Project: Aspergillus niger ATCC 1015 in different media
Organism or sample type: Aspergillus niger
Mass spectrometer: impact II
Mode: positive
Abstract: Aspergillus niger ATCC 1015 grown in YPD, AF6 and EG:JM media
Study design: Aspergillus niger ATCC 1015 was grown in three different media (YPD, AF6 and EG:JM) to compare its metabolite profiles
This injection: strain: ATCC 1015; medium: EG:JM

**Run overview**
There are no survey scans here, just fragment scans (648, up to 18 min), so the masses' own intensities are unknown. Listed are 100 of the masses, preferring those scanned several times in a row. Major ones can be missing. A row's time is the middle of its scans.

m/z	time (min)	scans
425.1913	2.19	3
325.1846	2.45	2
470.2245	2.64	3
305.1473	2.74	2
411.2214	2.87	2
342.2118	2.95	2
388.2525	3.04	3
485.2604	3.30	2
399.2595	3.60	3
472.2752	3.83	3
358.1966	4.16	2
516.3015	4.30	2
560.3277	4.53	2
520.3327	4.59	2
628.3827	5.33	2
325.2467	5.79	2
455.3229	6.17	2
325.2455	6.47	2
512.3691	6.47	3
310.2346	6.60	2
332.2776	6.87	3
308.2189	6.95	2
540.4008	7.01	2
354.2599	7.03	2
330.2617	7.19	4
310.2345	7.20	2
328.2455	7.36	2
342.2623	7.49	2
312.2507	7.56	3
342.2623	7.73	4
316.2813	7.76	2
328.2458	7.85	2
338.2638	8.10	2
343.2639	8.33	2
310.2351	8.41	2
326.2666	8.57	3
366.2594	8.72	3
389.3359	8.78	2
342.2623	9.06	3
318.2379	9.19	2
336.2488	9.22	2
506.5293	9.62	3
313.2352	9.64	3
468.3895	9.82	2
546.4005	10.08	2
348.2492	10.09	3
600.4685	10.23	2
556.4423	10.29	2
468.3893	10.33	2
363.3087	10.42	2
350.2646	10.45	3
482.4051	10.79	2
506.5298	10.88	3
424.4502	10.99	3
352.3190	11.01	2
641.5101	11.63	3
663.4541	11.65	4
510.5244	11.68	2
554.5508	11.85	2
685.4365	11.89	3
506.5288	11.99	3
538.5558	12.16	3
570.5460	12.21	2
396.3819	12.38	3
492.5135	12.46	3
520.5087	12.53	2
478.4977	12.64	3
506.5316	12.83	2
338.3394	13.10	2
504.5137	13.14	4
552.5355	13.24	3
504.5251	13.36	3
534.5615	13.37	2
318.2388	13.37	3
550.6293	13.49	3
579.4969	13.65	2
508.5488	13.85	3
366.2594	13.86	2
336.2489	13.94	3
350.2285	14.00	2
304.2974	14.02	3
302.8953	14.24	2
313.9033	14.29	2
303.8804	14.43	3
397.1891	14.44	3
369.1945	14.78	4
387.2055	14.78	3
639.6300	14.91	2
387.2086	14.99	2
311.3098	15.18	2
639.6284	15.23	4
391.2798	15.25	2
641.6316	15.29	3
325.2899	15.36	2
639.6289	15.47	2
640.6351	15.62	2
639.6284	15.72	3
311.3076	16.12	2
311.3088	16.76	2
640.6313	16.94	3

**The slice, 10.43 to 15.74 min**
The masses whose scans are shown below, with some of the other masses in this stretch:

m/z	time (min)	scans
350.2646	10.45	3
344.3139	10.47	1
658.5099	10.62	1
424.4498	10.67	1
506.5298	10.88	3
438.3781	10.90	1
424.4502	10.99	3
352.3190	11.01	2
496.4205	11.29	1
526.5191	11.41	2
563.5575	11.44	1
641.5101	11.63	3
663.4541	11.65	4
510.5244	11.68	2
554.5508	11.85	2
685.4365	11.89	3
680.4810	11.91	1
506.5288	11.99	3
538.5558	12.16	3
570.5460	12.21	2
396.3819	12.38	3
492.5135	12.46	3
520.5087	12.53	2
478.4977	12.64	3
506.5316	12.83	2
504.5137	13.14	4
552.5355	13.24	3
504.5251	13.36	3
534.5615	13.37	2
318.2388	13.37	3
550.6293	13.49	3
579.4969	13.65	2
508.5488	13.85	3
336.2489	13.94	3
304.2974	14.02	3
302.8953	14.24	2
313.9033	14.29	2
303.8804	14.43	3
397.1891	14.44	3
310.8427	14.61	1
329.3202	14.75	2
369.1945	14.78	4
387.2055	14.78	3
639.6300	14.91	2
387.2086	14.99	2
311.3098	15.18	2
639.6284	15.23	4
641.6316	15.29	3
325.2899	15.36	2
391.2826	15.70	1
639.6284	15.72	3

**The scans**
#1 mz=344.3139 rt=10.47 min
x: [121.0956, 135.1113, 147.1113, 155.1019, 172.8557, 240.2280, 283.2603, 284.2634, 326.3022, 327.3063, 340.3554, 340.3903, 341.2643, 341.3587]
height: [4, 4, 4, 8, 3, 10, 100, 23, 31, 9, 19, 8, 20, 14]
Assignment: Tentative composition C20H42NO3+. Confidence 0.81.
Peak assignments: 326.3022 C20H40NO2+; 283.2603 C18H35O2+
Chance of each structure for C20H41NO3 [M+H]+: N,N-bis(2-hydroxyethyl)hexadecanamide, CCCCCCCCCCCCCCCC(=O)N(CCO)CCO, p=13%; none of these, p=87%

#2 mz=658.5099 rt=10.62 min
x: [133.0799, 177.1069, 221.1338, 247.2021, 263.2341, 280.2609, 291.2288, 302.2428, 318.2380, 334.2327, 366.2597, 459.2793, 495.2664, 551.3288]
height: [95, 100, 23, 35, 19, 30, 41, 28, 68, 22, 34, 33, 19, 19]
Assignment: Tentative composition C33H72NO11+. The call may need more than this one scan. Confidence 0.67.
Peak assignments: 459.2793 C20H43O11+; 291.2288 C19H31O2+; 280.2609 C18H34NO+; 263.2341 C18H31O+; 221.1338 C17H17+

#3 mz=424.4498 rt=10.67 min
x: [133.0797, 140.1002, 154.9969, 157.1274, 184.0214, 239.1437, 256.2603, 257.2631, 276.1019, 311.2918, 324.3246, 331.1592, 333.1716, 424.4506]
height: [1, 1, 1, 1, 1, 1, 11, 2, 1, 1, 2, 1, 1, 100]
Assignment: Tentative composition C28H58NO+.

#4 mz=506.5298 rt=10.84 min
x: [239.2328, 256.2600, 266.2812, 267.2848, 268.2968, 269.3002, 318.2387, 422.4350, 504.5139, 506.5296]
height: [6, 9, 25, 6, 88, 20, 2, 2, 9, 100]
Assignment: Tentative composition C34H68NO+. Confidence 0.69.
Peak assignments: 506.5296 precursor; 268.2968 C18H38N+; 266.2812 C18H36N+
Chance of each structure for C34H67NO [M+H]+: N-[(Z)-octadec-9-enyl]hexadecanamide, CCCCCCCCC=CCCCCCCCCNC(=O)CCCCCCCCCCCCCCC, p=34%; none of these, p=66%

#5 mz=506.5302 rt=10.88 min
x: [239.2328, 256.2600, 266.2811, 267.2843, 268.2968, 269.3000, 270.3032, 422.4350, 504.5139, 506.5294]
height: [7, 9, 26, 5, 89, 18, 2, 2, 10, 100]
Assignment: Tentative composition C34H68NO+. Confidence 0.69.
Peak assignments: 506.5294 precursor; 268.2968 C18H38N+; 266.2811 C18H36N+
Chance of each structure for C34H67NO [M+H]+: N-[(Z)-octadec-9-enyl]hexadecanamide, CCCCCCCCC=CCCCCCCCCNC(=O)CCCCCCCCCCCCCCC, p=34%; none of these, p=66%

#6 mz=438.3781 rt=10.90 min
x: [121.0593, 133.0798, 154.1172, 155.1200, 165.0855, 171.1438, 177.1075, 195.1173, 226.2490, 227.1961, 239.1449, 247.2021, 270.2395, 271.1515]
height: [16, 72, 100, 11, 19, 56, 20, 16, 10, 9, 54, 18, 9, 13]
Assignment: Tentative composition C23H52NO6+. This scan alone may not settle the call. Some main peaks are unassigned, so the spectrum may be mixed.

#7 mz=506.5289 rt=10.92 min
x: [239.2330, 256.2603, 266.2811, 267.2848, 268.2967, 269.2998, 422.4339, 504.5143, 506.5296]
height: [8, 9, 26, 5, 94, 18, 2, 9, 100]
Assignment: Tentative composition C34H68NO+. Confidence 0.69.
Peak assignments: 506.5296 precursor; 268.2967 C18H38N+; 266.2811 C18H36N+
Chance of each structure for C34H67NO [M+H]+: N-[(Z)-octadec-9-enyl]hexadecanamide, CCCCCCCCC=CCCCCCCCCNC(=O)CCCCCCCCCCCCCCC, p=34%; none of these, p=66%

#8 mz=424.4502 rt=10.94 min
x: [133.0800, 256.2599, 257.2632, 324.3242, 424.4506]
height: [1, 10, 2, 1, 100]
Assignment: Tentative composition C28H58NO+. This scan alone may not settle the call.

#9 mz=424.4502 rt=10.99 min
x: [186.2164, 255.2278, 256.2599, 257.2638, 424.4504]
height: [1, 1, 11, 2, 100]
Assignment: Composition C28H58NO+; not identified further.

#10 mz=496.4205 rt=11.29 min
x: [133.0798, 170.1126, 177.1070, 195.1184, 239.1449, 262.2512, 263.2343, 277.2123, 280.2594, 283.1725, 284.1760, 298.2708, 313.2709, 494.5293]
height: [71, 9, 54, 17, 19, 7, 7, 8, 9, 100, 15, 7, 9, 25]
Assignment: Tentative composition C26H58NO7+. Some main peaks are unassigned, so the spectrum may be mixed.

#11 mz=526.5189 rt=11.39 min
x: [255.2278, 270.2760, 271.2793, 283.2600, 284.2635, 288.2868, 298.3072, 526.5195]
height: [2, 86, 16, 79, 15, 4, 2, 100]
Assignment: Tentative composition C33H68NO3+. The call may need more than this one scan. Confidence 0.63.
Peak assignments: 526.5195 precursor; 288.2868 C17H38NO2+; 283.2600 C18H35O2+; 270.2760 C17H36NO+

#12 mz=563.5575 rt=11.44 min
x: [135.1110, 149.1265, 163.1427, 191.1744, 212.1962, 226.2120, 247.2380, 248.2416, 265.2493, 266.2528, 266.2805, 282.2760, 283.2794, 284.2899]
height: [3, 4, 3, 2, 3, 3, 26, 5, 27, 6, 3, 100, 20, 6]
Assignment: Composition C36H71N2O2+; not identified further. This scan alone may not settle the call. Confidence 0.93.
Peak assignments: 282.2760 C18H36NO+; 247.2380 C13H31N2O2+

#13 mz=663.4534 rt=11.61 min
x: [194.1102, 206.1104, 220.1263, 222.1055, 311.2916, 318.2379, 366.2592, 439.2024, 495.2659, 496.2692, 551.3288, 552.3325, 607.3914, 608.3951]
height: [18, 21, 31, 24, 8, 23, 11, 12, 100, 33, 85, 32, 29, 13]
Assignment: Likely Tris(2,4-di-tert-butylphenyl)phosphate, CC(C)(C)c1ccc(OP(=O)(Oc2ccc(C(C)(C)C)cc2C(C)(C)C)Oc2ccc(C(C)(C)C)cc2C(C)(C)C)c(C(C)(C)C)c1 (C42H63O4P, [M+H]+). Confidence 0.78.
Peak assignments: 607.3914 C38H56O4P+; 551.3288 C34H48O4P+; 495.2659 C30H40O4P+; 439.2024 C26H32O4P+
Chance of each structure for C42H63O4P [M+H]+: Tris(2,4-di-tert-butylphenyl)phosphate, CC(C)(C)c1ccc(OP(=O)(Oc2ccc(C(C)(C)C)cc2C(C)(C)C)Oc2ccc(C(C)(C)C)cc2C(C)(C)C)c(C(C)(C)C)c1, p=78%; none of these, p=22%

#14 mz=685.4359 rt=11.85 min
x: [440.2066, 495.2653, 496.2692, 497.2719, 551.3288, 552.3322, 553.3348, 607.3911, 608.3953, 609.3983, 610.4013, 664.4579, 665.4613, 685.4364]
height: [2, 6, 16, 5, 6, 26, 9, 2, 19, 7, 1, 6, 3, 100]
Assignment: C42H63NaO4P+; most likely C42H63O4P as [M+Na]+. No structure assigned. Confidence 0.76.

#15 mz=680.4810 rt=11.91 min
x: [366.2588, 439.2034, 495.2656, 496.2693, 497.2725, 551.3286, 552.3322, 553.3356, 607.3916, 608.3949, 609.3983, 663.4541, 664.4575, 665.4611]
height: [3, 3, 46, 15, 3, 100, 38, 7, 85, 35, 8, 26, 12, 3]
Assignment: Elutes with scan 14, and together they fit one molecule, C42H63O4P, as [M+Na]+ there and [M+NH4]+ here. Likely Tris(2,4-di-tert-butylphenyl)phosphate, CC(C)(C)c1ccc(OP(=O)(Oc2ccc(C(C)(C)C)cc2C(C)(C)C)Oc2ccc(C(C)(C)C)cc2C(C)(C)C)c(C(C)(C)C)c1 (C42H63O4P, [M+NH4]+). Confidence 0.80.
Peak assignments: 663.4541 C42H64O4P+; 607.3916 C38H56O4P+; 551.3286 C34H48O4P+; 495.2656 C30H40O4P+
Chance of each structure for C42H63O4P [M+NH4]+: Tris(2,4-di-tert-butylphenyl)phosphate, CC(C)(C)c1ccc(OP(=O)(Oc2ccc(C(C)(C)C)cc2C(C)(C)C)Oc2ccc(C(C)(C)C)cc2C(C)(C)C)c(C(C)(C)C)c1, p=80%; none of these, p=20%

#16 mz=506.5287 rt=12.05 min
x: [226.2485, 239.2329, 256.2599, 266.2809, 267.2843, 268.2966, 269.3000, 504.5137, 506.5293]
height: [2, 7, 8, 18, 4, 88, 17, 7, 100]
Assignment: Tentative composition C34H68NO+. Some main peaks are unassigned, so the spectrum may be mixed.

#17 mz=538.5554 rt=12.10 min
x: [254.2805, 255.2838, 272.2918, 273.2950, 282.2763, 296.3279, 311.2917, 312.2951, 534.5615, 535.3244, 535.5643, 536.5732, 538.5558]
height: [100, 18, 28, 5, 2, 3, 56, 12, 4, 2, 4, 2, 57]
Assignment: Tentative composition C35H72NO2+.

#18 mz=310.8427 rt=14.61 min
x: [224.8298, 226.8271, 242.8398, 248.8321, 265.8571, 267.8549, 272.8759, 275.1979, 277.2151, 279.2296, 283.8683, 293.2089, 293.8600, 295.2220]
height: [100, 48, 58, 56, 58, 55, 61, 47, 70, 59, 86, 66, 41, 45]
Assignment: Reads as inorganic or metal-containing ion. Confidence 0.80.

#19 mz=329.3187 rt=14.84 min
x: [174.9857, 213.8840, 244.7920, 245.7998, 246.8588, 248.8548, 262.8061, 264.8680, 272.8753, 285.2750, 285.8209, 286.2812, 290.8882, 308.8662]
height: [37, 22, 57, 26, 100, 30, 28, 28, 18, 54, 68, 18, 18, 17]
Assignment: Tentative composition C19H41N2O2+. The call may need more than this one scan. Some main peaks are unassigned, so the spectrum may be mixed.

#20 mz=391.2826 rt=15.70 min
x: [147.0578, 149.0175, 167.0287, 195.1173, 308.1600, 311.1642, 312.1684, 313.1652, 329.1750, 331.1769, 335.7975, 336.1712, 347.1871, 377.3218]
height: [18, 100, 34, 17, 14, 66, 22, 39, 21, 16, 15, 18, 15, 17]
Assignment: Tentative composition C24H39O4+. This scan alone may not settle the call. Some main peaks are unassigned, so the spectrum may be mixed.

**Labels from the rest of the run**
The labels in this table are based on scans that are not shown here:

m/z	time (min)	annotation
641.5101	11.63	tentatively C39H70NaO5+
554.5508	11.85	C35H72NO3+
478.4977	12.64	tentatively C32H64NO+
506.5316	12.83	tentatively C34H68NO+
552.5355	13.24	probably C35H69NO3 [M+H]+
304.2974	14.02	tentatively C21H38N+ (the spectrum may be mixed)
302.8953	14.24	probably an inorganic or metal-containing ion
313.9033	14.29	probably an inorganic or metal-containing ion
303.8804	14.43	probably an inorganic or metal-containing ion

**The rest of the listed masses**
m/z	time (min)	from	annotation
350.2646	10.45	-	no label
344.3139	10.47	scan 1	tentatively C20H42NO3+
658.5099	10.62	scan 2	tentatively C33H72NO11+, in a PEG-type series, so probably a contaminant
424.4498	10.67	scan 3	tentatively C28H58NO+
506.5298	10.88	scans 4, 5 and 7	tentatively C34H68NO+
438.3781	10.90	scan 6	tentatively C23H52NO6+ (the spectrum may be mixed), in a PEG-type series, so probably a contaminant
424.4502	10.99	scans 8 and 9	tentatively C28H58NO+
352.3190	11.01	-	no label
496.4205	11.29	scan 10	tentatively C26H58NO7+ (the spectrum may be mixed)
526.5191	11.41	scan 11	tentatively C33H68NO3+
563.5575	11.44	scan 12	probably C36H71N2O2+
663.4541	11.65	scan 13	likely Tris(2,4-di-tert-butylphenyl)phosphate, C42H63O4P [M+H]+, usually a lab contaminant
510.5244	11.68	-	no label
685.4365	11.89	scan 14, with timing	probably [M+Na]+ of the molecule that gives 680.4810 (likely Tris(2,4-di-tert-butylphenyl)phosphate), usually a lab contaminant
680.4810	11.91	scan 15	likely Tris(2,4-di-tert-butylphenyl)phosphate, C42H63O4P [M+NH4]+, usually a lab contaminant
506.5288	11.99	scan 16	tentatively C34H68NO+ (the spectrum may be mixed)
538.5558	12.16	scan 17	tentatively C35H72NO2+
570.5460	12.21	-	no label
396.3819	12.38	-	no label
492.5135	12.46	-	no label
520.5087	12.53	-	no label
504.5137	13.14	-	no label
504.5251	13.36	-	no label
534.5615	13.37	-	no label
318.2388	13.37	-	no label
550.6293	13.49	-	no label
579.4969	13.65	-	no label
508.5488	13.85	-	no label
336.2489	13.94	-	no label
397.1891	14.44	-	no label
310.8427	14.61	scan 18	probably an inorganic or metal-containing ion
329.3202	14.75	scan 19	tentatively C19H41N2O2+ (the spectrum may be mixed)
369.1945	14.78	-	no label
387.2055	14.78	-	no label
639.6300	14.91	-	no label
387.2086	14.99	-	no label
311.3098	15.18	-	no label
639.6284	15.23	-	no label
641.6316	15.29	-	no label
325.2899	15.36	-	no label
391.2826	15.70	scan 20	tentatively C24H39O4+ (the spectrum may be mixed)
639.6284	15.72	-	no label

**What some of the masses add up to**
- At 11.91 min, 2 masses probably come from one molecule, likely Tris(2,4-di-tert-butylphenyl)phosphate (C42H63O4P), usually a lab contaminant: 680.4810 [M+NH4]+ and 685.4365 [M+Na]+.